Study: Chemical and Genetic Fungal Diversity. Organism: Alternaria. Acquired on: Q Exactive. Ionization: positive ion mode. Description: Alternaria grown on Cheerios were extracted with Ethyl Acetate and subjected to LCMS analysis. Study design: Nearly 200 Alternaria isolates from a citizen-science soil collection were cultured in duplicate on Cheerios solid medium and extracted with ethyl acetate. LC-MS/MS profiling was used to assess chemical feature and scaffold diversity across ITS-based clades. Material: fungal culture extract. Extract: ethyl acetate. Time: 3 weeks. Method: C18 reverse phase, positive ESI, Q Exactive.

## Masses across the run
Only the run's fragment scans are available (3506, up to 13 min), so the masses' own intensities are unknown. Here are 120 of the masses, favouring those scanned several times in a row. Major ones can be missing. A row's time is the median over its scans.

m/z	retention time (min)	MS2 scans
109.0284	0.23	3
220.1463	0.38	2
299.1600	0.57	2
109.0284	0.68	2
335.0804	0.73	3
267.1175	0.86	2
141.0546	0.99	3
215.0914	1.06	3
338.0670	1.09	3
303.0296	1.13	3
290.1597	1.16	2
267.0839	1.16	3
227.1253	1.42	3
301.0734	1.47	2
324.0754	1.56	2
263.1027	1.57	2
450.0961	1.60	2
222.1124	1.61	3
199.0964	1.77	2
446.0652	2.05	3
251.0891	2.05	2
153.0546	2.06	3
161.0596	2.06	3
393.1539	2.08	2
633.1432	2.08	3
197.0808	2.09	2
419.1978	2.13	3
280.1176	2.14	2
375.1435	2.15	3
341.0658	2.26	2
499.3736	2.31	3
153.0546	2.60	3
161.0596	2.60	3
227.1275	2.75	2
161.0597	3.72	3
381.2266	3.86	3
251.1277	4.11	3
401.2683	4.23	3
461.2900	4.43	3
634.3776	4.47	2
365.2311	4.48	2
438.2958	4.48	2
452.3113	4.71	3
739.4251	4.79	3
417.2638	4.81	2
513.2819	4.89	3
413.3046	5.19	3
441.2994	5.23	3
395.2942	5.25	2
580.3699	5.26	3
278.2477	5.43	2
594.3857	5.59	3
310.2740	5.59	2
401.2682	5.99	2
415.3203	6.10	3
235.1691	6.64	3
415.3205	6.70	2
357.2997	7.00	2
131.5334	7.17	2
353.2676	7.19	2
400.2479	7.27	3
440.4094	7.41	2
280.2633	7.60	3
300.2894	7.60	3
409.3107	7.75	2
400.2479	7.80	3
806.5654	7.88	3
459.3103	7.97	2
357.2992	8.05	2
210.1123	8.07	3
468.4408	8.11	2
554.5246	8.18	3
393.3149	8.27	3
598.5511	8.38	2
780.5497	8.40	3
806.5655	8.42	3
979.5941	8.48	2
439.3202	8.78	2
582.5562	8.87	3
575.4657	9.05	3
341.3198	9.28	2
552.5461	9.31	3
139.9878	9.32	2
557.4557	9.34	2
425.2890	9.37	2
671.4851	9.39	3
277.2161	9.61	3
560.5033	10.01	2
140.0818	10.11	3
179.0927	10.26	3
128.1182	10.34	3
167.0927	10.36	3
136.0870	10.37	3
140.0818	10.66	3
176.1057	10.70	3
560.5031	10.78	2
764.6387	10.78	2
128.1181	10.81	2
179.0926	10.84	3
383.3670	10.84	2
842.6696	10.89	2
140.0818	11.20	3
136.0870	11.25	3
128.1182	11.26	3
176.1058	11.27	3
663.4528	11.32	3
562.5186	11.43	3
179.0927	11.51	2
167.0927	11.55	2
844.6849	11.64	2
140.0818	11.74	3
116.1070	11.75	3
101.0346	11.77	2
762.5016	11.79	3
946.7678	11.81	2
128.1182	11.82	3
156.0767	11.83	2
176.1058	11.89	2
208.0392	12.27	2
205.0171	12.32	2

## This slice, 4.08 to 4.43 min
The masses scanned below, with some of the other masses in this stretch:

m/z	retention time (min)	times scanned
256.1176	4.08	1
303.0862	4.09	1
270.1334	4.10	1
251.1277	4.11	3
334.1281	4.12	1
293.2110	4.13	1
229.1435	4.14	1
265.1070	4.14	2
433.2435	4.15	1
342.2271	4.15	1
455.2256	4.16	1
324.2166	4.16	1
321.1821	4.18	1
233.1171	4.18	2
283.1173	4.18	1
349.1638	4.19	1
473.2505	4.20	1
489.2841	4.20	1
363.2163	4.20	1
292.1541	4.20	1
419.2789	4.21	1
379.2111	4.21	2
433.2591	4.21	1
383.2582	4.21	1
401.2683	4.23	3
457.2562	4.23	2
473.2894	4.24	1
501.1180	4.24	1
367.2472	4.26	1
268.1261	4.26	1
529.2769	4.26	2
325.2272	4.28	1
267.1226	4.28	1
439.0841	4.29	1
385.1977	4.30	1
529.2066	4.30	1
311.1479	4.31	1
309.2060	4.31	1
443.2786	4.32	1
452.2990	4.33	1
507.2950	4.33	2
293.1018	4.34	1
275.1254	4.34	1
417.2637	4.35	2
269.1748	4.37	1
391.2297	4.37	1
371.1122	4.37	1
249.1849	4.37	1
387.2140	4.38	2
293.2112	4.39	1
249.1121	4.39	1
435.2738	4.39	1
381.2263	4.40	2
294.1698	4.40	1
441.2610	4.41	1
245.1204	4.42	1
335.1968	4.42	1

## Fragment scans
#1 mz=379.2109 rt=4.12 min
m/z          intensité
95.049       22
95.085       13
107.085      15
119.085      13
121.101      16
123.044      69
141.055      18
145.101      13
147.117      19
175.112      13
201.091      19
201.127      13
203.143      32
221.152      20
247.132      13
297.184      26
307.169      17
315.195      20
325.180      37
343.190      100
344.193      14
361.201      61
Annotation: Composition C21H31O6+; not identified further.
Annotated peaks:
- 361.201 C21H29O5+ loss of H2O
- 343.190 C21H27O4+ loss of 2 H2O
- 325.180 C21H25O3+ loss of 3 H2O
- 315.195 C20H27O3+ loss of CH2O2 + H2O
- 307.169 C21H23O2+
- 297.184 C20H25O2+
- 247.132 C15H19O3+ loss of C6H12O3
- 203.143 C14H19O+ loss of C7H12O5
- 201.127 C14H17O+ loss of C7H14O5
- 201.091 C13H13O2+ loss of C8H18O4
- 175.112 C12H15O+
- 147.117 C11H15+
- 145.101 C11H13+
- 141.055 C7H9O3+
- 123.044 C7H7O2+
- 119.085 C9H11+
- 107.085 C8H11+
- 95.085 C7H11+
- 95.049 C6H7O+

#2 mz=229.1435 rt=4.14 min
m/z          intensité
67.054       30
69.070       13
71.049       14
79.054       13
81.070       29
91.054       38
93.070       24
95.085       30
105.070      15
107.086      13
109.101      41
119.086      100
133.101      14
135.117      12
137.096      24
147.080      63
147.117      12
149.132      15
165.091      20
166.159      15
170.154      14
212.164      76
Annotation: C12H21O4+; most likely C12H20O4 as [M+H]+. No structure assigned.
Annotated peaks:
- 165.091 C10H13O2+
- 149.132 C11H17+ loss of CH4O4
- 147.117 C11H15+
- 147.080 C10H11O+
- 137.096 C9H13O+ loss of C3H8O3
- 135.117 C10H15+ loss of C2H6O4
- 133.101 C10H13+
- 119.086 C9H11+
- 109.101 C8H13+ loss of C4H8O4
- 107.086 C8H11+ loss of C4H10O4
- 105.070 C8H9+
- 95.085 C7H11+ loss of C5H10O4
- 93.070 C7H9+ loss of C5H12O4
- 91.054 C7H7+
- 81.070 C6H9+ loss of C6H12O4
- 79.054 C6H7+ loss of C6H14O4
- 71.049 C4H7O+ loss of C8H14O3
- 69.070 C5H9+ loss of C7H12O4
- 67.054 C5H7+ loss of C7H14O4

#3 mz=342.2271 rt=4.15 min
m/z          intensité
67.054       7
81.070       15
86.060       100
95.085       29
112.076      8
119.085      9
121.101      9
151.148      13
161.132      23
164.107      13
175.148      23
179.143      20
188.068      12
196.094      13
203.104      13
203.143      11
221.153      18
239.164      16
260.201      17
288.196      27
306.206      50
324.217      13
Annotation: C18H32NO5+; most likely C18H31NO5 as [M+H]+. No structure assigned.
Annotated peaks:
- 324.217 C18H30NO4+ loss of H2O
- 306.206 C18H28NO3+ loss of 2 H2O
- 288.196 C18H26NO2+ loss of 3 H2O
- 260.201 C17H26NO+
- 239.164 C14H23O3+ loss of C4H9NO2
- 221.153 C14H21O2+ loss of C4H11NO3
- 179.143 C12H19O+ loss of C6H13NO4
- 175.148 C13H19+ loss of C5H13NO5
- 164.107 C10H14NO+ loss of C8H18O4
- 161.132 C12H17+ loss of C6H15NO5
- 151.148 C11H19+ loss of C7H13NO5
- 119.085 C9H11+
- 112.076 C6H10NO+
- 95.085 C7H11+
- 86.060 C4H8NO+
- 81.070 C6H9+
- 67.054 C5H7+

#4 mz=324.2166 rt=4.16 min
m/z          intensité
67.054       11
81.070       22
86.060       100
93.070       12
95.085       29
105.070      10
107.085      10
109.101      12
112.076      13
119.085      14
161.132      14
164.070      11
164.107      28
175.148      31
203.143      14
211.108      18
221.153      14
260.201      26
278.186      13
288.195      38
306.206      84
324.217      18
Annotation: Comes out with scan 3, and together they fit one molecule, C18H31NO5, as [M+H]+ there and [M+H-H2O]+ here. That would make the ion C18H30NO4+.
Annotated peaks:
- 324.217 C18H30NO4+ precursor
- 306.206 C18H28NO3+ loss of H2O
- 288.195 C18H26NO2+ loss of 2 H2O
- 260.201 C17H26NO+ loss of CH2O2 + H2O
- 221.153 C14H21O2+ loss of C4H9NO2
- 203.143 C14H19O+ loss of C4H11NO3
- 175.148 C13H19+ loss of C5H11NO4
- 164.107 C10H14NO+ loss of C8H16O3
- 164.070 C9H10NO2+ loss of C9H20O2
- 161.132 C12H17+ loss of C6H13NO4
- 119.085 C9H11+
- 112.076 C6H10NO+
- 109.101 C8H13+
- 107.085 C8H11+
- 105.070 C8H9+
- 95.085 C7H11+
- 93.070 C7H9+
- 86.060 C4H8NO+
- 81.070 C6H9+
- 67.054 C5H7+

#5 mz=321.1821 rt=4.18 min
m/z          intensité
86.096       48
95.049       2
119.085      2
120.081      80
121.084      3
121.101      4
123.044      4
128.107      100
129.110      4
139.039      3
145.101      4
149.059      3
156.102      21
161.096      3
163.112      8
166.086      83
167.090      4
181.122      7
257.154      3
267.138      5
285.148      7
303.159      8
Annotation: Composition C17H25N2O4+; not identified further. Class: Carboxylic acids and derivatives.
Annotated peaks:
- 181.122 C11H17O2+ loss of C6H8N2O2
- 166.086 C9H12NO2+ loss of C8H13NO2
- 163.112 C11H15O+ loss of C6H10N2O3
- 156.102 C8H14NO2+ loss of C9H11NO2
- 128.107 C7H14NO+ loss of C10H11NO3
- 123.044 C7H7O2+ loss of C10H18N2O2
- 120.081 C8H10N+
- 86.096 C5H12N+

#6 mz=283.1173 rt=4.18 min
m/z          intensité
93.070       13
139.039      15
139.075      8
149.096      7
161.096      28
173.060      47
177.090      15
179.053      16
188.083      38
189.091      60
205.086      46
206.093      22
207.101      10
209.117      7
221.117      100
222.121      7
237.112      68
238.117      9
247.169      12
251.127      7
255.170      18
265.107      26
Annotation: C14H19O6+; most likely C14H18O6 as [M+H]+. No structure assigned.
Annotated peaks:
- 265.107 C14H17O5+ loss of H2O
- 237.112 C13H17O4+ loss of CH2O2
- 221.117 C13H17O3+ loss of CH2O3
- 209.117 C12H17O3+ loss of C2H2O3
- 207.101 C12H15O3+ loss of C2H4O3
- 206.093 C12H14O3+•
- 205.086 C12H13O3+ loss of C2H6O3
- 189.091 C12H13O2+ loss of C2H6O4
- 188.083 C12H12O2+•
- 177.090 C11H13O2+ loss of C3H6O4
- 173.060 C11H9O2+
- 161.096 C11H13O+ loss of C3H6O5
- 149.096 C10H13O+ loss of C4H6O5
- 139.075 C8H11O2+ loss of C6H8O4
- 139.039 C7H7O3+ loss of C7H12O3
- 93.070 C7H9+ loss of C7H10O6

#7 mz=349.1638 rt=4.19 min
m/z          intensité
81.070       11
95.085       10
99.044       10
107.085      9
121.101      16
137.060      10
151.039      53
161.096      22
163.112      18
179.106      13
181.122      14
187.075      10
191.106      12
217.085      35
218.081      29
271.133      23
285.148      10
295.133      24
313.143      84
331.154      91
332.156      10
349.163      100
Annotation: C19H25O6+; most likely C19H24O6 as [M+H]+. No structure assigned.
Annotated peaks:
- 349.163 C19H25O6+ precursor
- 331.154 C19H23O5+ loss of H2O
- 313.143 C19H21O4+ loss of 2 H2O
- 295.133 C19H19O3+ loss of 3 H2O
- 285.148 C18H21O3+ loss of CH2O2 + H2O
- 271.133 C17H19O3+ loss of C2H6O3
- 217.085 C13H13O3+ loss of C6H12O3
- 191.106 C12H15O2+ loss of C7H10O4
- 187.075 C12H11O2+ loss of C7H14O4
- 181.122 C11H17O2+ loss of C8H8O4
- 179.106 C11H15O2+ loss of C8H10O4
- 163.112 C11H15O+ loss of C8H10O5
- 161.096 C11H13O+ loss of C8H12O5
- 151.039 C8H7O3+ loss of C11H18O3
- 137.060 C8H9O2+
- 107.085 C8H11+
- 99.044 C5H7O2+
- 95.085 C7H11+
- 81.070 C6H9+

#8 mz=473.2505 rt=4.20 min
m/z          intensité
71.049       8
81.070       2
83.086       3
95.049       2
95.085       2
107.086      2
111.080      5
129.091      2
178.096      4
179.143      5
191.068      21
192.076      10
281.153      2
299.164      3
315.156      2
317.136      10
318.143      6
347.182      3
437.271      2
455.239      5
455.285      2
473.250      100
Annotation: C25H38NaO7+; most likely C25H38O7 as [M+Na]+. No structure assigned.
Annotated peaks:
- 473.250 C25H38NaO7+ precursor
- 455.239 C25H36NaO6+ loss of H2O
- 347.182 C18H28NaO5+ loss of C7H10O2
- 318.143 C16H23NaO5+•
- 317.136 C16H22NaO5+ loss of C9H16O2
- 315.156 C17H24NaO4+ loss of C8H14O3
- 299.164 C19H23O3+
- 191.068 C9H12NaO3+
- 179.143 C12H19O+
- 129.091 C7H13O2+
- 111.080 C7H11O+
- 107.086 C8H11+
- 95.085 C7H11+
- 95.049 C6H7O+
- 83.086 C6H11+
- 81.070 C6H9+
- 71.049 C4H7O+

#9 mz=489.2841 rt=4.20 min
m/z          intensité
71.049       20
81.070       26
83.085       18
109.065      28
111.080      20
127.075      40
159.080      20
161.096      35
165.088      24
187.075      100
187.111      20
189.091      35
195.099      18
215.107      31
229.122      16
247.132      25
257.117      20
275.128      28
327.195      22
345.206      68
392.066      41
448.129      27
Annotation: Composition C28H41O7+; not identified further.
Annotated peaks:
- 345.206 C21H29O4+ loss of C7H12O3
- 327.195 C21H27O3+ loss of C7H14O4
- 275.128 C16H19O4+
- 257.117 C16H17O3+
- 247.132 C15H19O3+
- 229.122 C15H17O2+
- 215.107 C14H15O2+
- 189.091 C12H13O2+
- 187.111 C13H15O+
- 187.075 C12H11O2+
- 161.096 C11H13O+
- 159.080 C11H11O+
- 127.075 C7H11O2+
- 111.080 C7H11O+
- 109.065 C7H9O+
- 83.085 C6H11+
- 81.070 C6H9+
- 71.049 C4H7O+

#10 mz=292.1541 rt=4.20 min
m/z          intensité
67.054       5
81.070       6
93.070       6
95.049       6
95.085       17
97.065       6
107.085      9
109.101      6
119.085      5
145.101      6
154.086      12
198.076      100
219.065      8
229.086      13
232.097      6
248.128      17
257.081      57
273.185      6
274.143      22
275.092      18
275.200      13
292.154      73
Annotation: C16H22NO4+; most likely C16H21NO4 as [M+H]+. No structure assigned.
Annotated peaks:
- 292.154 C16H22NO4+ precursor
- 274.143 C16H20NO3+ loss of H2O
- 248.128 C14H18NO3+ loss of C2H4O
- 232.097 C13H14NO3+ loss of C3H8O
- 229.086 C14H13O3+
- 219.065 C12H11O4+ loss of C4H11N
- 198.076 C9H12NO4+ loss of C7H10
- 154.086 C8H12NO2+ loss of C8H10O2
- 145.101 C11H13+ loss of C5H9NO4
- 119.085 C9H11+ loss of C7H11NO4
- 109.101 C8H13+ loss of C8H9NO4
- 107.085 C8H11+ loss of C8H11NO4
- 97.065 C6H9O+ loss of C10H13NO3
- 95.085 C7H11+ loss of C9H11NO4
- 95.049 C6H7O+ loss of C10H15NO3
- 93.070 C7H9+ loss of C9H13NO4
- 81.070 C6H9+
- 67.054 C5H7+

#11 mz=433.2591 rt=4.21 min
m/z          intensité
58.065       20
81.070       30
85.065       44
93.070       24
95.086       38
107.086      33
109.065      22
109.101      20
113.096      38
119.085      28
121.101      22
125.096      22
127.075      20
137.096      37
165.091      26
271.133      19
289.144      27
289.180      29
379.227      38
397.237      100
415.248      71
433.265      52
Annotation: Precursor loses H2O to 415.248, 2 H2O to 397.237, 3 H2O to 379.227. By mass alone: 137.096 C9H13O+, 127.075 C7H11O2+, 125.096 C8H13O+, 119.085 C9H11+, 113.096 C7H13O+, 109.101 C8H13+, 109.065 C7H9O+, 107.086 C8H11+, 95.086 C7H11+, 93.070 C7H9+, 85.065 C5H9O+, 81.070 C6H9+, 58.065 C3H8N+.

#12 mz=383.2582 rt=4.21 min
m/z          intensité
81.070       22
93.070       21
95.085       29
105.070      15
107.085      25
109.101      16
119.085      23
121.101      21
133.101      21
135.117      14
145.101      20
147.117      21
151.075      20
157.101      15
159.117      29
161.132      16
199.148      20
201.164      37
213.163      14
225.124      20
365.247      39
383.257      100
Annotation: Precursor loses H2O to 365.247. By mass alone: 161.132 C12H17+, 159.117 C12H15+, 157.101 C12H13+, 151.075 C9H11O2+, 147.117 C11H15+, 145.101 C11H13+, 135.117 C10H15+, 133.101 C10H13+, 119.085 C9H11+, 109.101 C8H13+, 107.085 C8H11+, 105.070 C8H9+, 95.085 C7H11+, 93.070 C7H9+, 81.070 C6H9+.

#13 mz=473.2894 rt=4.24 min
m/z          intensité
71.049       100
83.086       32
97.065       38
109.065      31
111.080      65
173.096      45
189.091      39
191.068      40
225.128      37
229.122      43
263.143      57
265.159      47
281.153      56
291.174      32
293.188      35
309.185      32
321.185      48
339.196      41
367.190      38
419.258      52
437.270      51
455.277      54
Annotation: Composition C28H41O6+; not identified further.
Annotated peaks:
- 419.258 C28H35O3+ loss of 3 H2O
- 339.196 C22H27O3+ loss of C6H14O3
- 309.185 C21H25O2+ loss of C7H16O4
- 281.153 C19H21O2+ loss of C9H20O4
- 265.159 C19H21O+
- 229.122 C15H17O2+
- 225.128 C16H17O+
- 189.091 C12H13O2+
- 173.096 C12H13O+
- 111.080 C7H11O+
- 109.065 C7H9O+
- 97.065 C6H9O+
- 83.086 C6H11+
- 71.049 C4H7O+

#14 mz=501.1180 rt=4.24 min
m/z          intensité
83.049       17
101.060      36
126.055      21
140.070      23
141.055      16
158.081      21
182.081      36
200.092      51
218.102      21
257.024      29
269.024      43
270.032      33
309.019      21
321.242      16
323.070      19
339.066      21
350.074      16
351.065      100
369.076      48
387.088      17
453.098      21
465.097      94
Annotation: Ion formula probably C28H21O9+. May be an in-source fragment.
Annotated peaks:
- 465.097 C28H17O7+ loss of 2 H2O
- 387.088 C23H15O6+ loss of C5H6O3
- 369.076 C23H13O5+ loss of C5H8O4
- 141.055 C7H9O3+
- 101.060 C5H9O2+
- 83.049 C5H7O+

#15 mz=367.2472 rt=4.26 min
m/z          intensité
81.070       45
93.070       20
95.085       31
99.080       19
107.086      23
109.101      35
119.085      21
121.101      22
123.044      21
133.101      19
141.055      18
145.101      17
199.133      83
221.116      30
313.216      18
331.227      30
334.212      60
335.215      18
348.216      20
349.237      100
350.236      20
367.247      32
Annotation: C21H35O5+; most likely C21H34O5 as [M+H]+. No structure assigned.
Annotated peaks:
- 367.247 C21H35O5+ precursor
- 349.237 C21H33O4+ loss of H2O
- 331.227 C21H31O3+ loss of 2 H2O
- 313.216 C21H29O2+ loss of 3 H2O
- 221.116 C13H17O3+ loss of C8H18O2
- 199.133 C11H19O3+ loss of C10H16O2
- 145.101 C11H13+
- 141.055 C7H9O3+
- 133.101 C10H13+
- 123.044 C7H7O2+
- 119.085 C9H11+
- 109.101 C8H13+
- 107.086 C8H11+
- 99.080 C6H11O+
- 95.085 C7H11+
- 93.070 C7H9+
- 81.070 C6H9+

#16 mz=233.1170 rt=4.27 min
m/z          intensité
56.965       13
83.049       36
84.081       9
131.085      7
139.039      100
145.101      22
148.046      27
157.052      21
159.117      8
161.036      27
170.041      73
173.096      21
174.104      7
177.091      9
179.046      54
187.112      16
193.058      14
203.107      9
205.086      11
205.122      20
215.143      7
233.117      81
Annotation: Composition C14H17O3+; not identified further.

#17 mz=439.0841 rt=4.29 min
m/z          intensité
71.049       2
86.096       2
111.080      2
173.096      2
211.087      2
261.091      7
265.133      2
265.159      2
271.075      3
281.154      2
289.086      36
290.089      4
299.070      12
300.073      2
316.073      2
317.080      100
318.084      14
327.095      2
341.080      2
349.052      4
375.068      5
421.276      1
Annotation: Ion formula probably C23H19O7S+.
Annotated peaks:
- 375.068 C22H15O4S+ loss of CH2O2 + H2O
- 317.080 C20H13O4+ loss of C3H6O3S
- 299.070 C20H11O3+ loss of C3H8O4S
- 289.086 C19H13O3+ loss of C4H6O4S
- 261.091 C18H13O2+ loss of C5H6O5S

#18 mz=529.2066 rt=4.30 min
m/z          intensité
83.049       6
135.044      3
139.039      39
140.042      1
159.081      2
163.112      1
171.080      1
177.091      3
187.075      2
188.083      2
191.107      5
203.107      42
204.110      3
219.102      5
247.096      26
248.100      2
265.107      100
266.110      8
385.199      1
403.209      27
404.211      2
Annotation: Composition C28H33O10+; not identified further.
Annotated peaks:
- 265.107 C14H17O5+
- 247.096 C14H15O4+
- 219.102 C13H15O3+
- 203.107 C13H15O2+
- 191.107 C12H15O2+
- 139.039 C7H7O3+
- 83.049 C5H7O+

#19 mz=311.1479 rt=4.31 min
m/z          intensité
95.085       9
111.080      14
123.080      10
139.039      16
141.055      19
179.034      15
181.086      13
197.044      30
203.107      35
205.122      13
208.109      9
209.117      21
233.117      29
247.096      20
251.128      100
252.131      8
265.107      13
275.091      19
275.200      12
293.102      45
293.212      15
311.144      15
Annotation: C16H23O6+; most likely C16H22O6 as [M+H]+. No structure assigned.
Annotated peaks:
- 265.107 C14H17O5+ loss of C2H6O
- 251.128 C14H19O4+ loss of C2H4O2
- 247.096 C14H15O4+
- 233.117 C14H17O3+ loss of C2H6O3
- 209.117 C12H17O3+ loss of C4H6O3
- 205.122 C13H17O2+ loss of C3H6O4
- 203.107 C13H15O2+ loss of C3H8O4
- 197.044 C9H9O5+ loss of C7H14O
- 181.086 C10H13O3+ loss of C6H10O3
- 179.034 C9H7O4+ loss of C7H16O2
- 141.055 C7H9O3+ loss of C9H14O3
- 139.039 C7H7O3+ loss of C9H16O3
- 123.080 C8H11O+ loss of C8H12O5
- 111.080 C7H11O+
- 95.085 C7H11+

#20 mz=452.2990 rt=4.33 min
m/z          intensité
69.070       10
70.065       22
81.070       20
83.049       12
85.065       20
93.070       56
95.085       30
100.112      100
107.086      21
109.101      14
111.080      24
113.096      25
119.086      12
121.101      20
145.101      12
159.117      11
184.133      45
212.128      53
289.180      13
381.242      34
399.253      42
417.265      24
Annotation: Composition C25H42NO6+; not identified further. This scan alone may not settle the call.
Annotated peaks:
- 417.265 C25H37O5+ loss of H2O + NH3
- 399.253 C25H35O4+ loss of 2 H2O + NH3
- 381.242 C25H33O3+
- 289.180 C18H25O3+ loss of C7H17NO3
- 212.128 C11H18NO3+
- 184.133 C10H18NO2+
- 159.117 C12H15+
- 145.101 C11H13+
- 119.086 C9H11+
- 113.096 C7H13O+
- 111.080 C7H11O+
- 109.101 C8H13+
- 107.086 C8H11+
- 95.085 C7H11+
- 93.070 C7H9+
- 85.065 C5H9O+
- 83.049 C5H7O+
- 81.070 C6H9+
- 69.070 C5H9+

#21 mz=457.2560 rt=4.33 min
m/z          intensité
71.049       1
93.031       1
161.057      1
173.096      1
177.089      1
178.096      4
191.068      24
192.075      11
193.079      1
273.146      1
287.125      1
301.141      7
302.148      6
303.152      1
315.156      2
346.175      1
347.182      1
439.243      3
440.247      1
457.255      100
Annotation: C25H38NaO6+; most likely C25H38O6 as [M+Na]+. No structure assigned.
Annotated peaks:
- 457.255 C25H38NaO6+ precursor
- 347.182 C18H28NaO5+ loss of C7H10O
- 315.156 C17H24NaO4+ loss of C8H14O2
- 302.148 C16H23NaO4+•
- 301.141 C16H22NaO4+ loss of C9H16O2
- 191.068 C9H12NaO3+
- 177.089 C9H14NaO2+
- 161.057 C8H10NaO2+

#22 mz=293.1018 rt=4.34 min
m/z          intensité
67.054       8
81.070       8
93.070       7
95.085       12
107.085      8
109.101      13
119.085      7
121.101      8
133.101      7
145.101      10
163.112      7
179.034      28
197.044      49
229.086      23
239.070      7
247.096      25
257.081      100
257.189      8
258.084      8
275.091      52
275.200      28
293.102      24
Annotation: Composition C15H17O6+; not identified further.
Annotated peaks:
- 293.102 C15H17O6+ precursor
- 275.091 C15H15O5+ loss of H2O
- 257.081 C15H13O4+ loss of 2 H2O
- 247.096 C14H15O4+ loss of CH2O2
- 239.070 C15H11O3+ loss of 3 H2O
- 229.086 C14H13O3+ loss of CH2O2 + H2O
- 197.044 C9H9O5+ loss of C6H8O
- 179.034 C9H7O4+ loss of C6H10O2
- 163.112 C11H15O+ loss of C4H2O5
- 145.101 C11H13+ loss of C4H4O6
- 133.101 C10H13+ loss of C5H4O6
- 119.085 C9H11+ loss of C6H6O6
- 109.101 C8H13+ loss of C7H4O6
- 107.085 C8H11+ loss of C7H6O6
- 95.085 C7H11+ loss of C8H6O6
- 93.070 C7H9+
- 81.070 C6H9+
- 67.054 C5H7+

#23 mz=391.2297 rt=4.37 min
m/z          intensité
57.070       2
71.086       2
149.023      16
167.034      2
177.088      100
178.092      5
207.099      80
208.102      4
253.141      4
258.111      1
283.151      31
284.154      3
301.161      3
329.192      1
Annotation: [M+H]+, C15H30N6O6, COCN(COC)c1nc(N(COC)COC)nc(N(COC)COC)n1, Hexa(methoxymethyl)melamine [level 2]. Belongs to Organonitrogen compounds.
Annotated peaks:
- 301.161 C11H21N6O4+ loss of C4H10O2
- 207.099 C8H11N6O+
- 177.088 C7H9N6+

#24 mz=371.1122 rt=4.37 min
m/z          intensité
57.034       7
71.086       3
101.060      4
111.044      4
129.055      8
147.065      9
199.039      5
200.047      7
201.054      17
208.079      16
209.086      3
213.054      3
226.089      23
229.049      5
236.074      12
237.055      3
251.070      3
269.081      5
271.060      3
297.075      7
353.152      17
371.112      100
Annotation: C20H19O7+; most likely C20H18O7 as [M+H]+. No structure assigned.
Annotated peaks:
- 371.112 C20H19O7+ precursor
- 297.075 C17H13O5+ loss of C3H6O2
- 271.060 C15H11O5+ loss of C5H8O2
- 269.081 C16H13O4+ loss of C4H6O3
- 251.070 C16H11O3+ loss of C4H8O4
- 237.055 C15H9O3+ loss of C5H10O4
- 229.049 C13H9O4+ loss of C7H10O3
- 213.054 C13H9O3+ loss of C7H10O4
- 201.054 C12H9O3+ loss of C8H10O4
- 200.047 C12H8O3+•
- 199.039 C12H7O3+ loss of C8H12O4
- 147.065 C6H11O4+
- 129.055 C6H9O3+
- 111.044 C6H7O2+
- 101.060 C5H9O2+
- 71.086 C5H11+
- 57.034 C3H5O+

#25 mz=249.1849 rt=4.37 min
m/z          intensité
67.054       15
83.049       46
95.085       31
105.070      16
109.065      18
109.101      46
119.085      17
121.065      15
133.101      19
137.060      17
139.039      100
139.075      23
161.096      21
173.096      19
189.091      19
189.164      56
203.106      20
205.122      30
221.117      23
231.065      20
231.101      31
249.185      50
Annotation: Composition C16H25O2+; not identified further.
Annotated peaks:
- 249.185 C16H25O2+ precursor
- 205.122 C13H17O2+ loss of C3H8
- 189.164 C14H21+ loss of C2H4O2
- 161.096 C11H13O+ loss of C5H12O
- 139.075 C8H11O2+ loss of C8H14
- 137.060 C8H9O2+ loss of C8H16
- 133.101 C10H13+ loss of C6H12O2
- 121.065 C8H9O+ loss of C8H16O
- 119.085 C9H11+ loss of C7H14O2
- 109.101 C8H13+ loss of C8H12O2
- 109.065 C7H9O+ loss of C9H16O
- 105.070 C8H9+ loss of C8H16O2
- 95.085 C7H11+ loss of C9H14O2
- 83.049 C5H7O+ loss of C11H18O
- 67.054 C5H7+ loss of C11H18O2

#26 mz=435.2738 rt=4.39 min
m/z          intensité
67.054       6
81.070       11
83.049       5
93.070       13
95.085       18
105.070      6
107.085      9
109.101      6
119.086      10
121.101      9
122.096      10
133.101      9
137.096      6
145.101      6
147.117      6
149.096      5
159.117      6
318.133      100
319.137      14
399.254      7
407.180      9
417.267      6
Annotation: Ion formula probably C25H39O6+. Much of the strong signal is not assigned to this ion.

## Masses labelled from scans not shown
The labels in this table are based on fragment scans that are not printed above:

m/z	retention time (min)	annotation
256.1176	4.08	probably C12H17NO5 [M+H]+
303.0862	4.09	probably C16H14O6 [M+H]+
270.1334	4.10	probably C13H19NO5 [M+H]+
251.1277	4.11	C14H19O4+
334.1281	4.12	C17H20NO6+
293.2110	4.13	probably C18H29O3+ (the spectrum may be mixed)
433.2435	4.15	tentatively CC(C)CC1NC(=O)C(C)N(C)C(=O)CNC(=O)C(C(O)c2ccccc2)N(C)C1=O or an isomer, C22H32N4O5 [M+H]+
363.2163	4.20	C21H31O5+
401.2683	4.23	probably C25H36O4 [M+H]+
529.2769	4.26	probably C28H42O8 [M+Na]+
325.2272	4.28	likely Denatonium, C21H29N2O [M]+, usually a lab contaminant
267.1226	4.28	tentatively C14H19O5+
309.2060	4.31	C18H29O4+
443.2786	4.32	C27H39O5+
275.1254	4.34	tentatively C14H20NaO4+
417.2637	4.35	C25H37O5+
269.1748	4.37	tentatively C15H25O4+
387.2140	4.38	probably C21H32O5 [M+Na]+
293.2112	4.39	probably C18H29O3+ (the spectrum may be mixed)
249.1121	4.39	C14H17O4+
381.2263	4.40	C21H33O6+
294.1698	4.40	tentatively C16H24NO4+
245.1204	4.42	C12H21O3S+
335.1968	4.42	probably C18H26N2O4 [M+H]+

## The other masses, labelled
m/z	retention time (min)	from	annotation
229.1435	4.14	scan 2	probably C12H20O4 [M+H]+
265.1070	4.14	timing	probably [M+H-H2O]+ of the molecule that gives 283.1173 (C14H18O6)
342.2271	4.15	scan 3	probably C18H31NO5 [M+H]+
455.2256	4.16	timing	probably [M+Na]+ of the molecule that gives 433.2435 (C22H32N4O5)
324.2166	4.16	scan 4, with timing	probably [M+H-H2O]+ of the molecule that gives 342.2271 (C18H31NO5)
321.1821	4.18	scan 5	C17H25N2O4+
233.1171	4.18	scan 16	probably C14H17O3+
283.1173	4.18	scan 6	probably C14H18O6 [M+H]+
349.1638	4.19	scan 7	probably C19H24O6 [M+H]+
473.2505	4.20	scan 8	probably C25H38O7 [M+Na]+
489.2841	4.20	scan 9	C28H41O7+
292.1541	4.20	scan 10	probably C16H21NO4 [M+H]+
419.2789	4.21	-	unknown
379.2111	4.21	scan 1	C21H31O6+
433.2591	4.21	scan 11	unknown
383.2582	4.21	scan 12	unknown
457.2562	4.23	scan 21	probably C25H38O6 [M+Na]+
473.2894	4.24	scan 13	C28H41O6+
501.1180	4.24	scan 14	tentatively C28H21O9+
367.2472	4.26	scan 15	probably C21H34O5 [M+H]+
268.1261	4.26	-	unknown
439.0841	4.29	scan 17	tentatively C23H19O7S+
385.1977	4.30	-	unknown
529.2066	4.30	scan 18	C28H33O10+
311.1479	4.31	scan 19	probably C16H22O6 [M+H]+
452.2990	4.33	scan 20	probably C25H42NO6+
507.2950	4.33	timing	probably [M+H]+ of the molecule that gives 529.2769 (C28H42O8)
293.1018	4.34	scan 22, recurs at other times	C15H17O6+ (perhaps background, or a peak's tail)
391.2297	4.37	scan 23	putatively Hexa(methoxymethyl)melamine, C15H30N6O6 [M+H]+, usually a lab contaminant
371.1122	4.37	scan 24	probably C20H18O7 [M+H]+
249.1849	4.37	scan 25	C16H25O2+
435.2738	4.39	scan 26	tentatively C25H39O6+ (the spectrum may be mixed)
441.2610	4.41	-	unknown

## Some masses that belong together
- At 4.15 min, 2 masses probably come from one molecule, tentatively CC(C)CC1NC(=O)C(C)N(C)C(=O)CNC(=O)C(C(O)c2ccccc2)N(C)C1=O or an isomer (C22H32N4O5): 433.2435 [M+H]+ and 455.2256 [M+Na]+.
- At 4.15 min, 2 masses probably come from one molecule, C18H31NO5: 342.2271 [M+H]+ and 324.2166 [M+H-H2O]+.
- At 4.18 min, 2 masses probably come from one molecule, C14H18O6: 283.1173 [M+H]+ and 265.1070 [M+H-H2O]+.
- At 4.26 min, 2 masses probably come from one molecule, C28H42O8: 529.2769 [M+Na]+ and 507.2950 [M+H]+.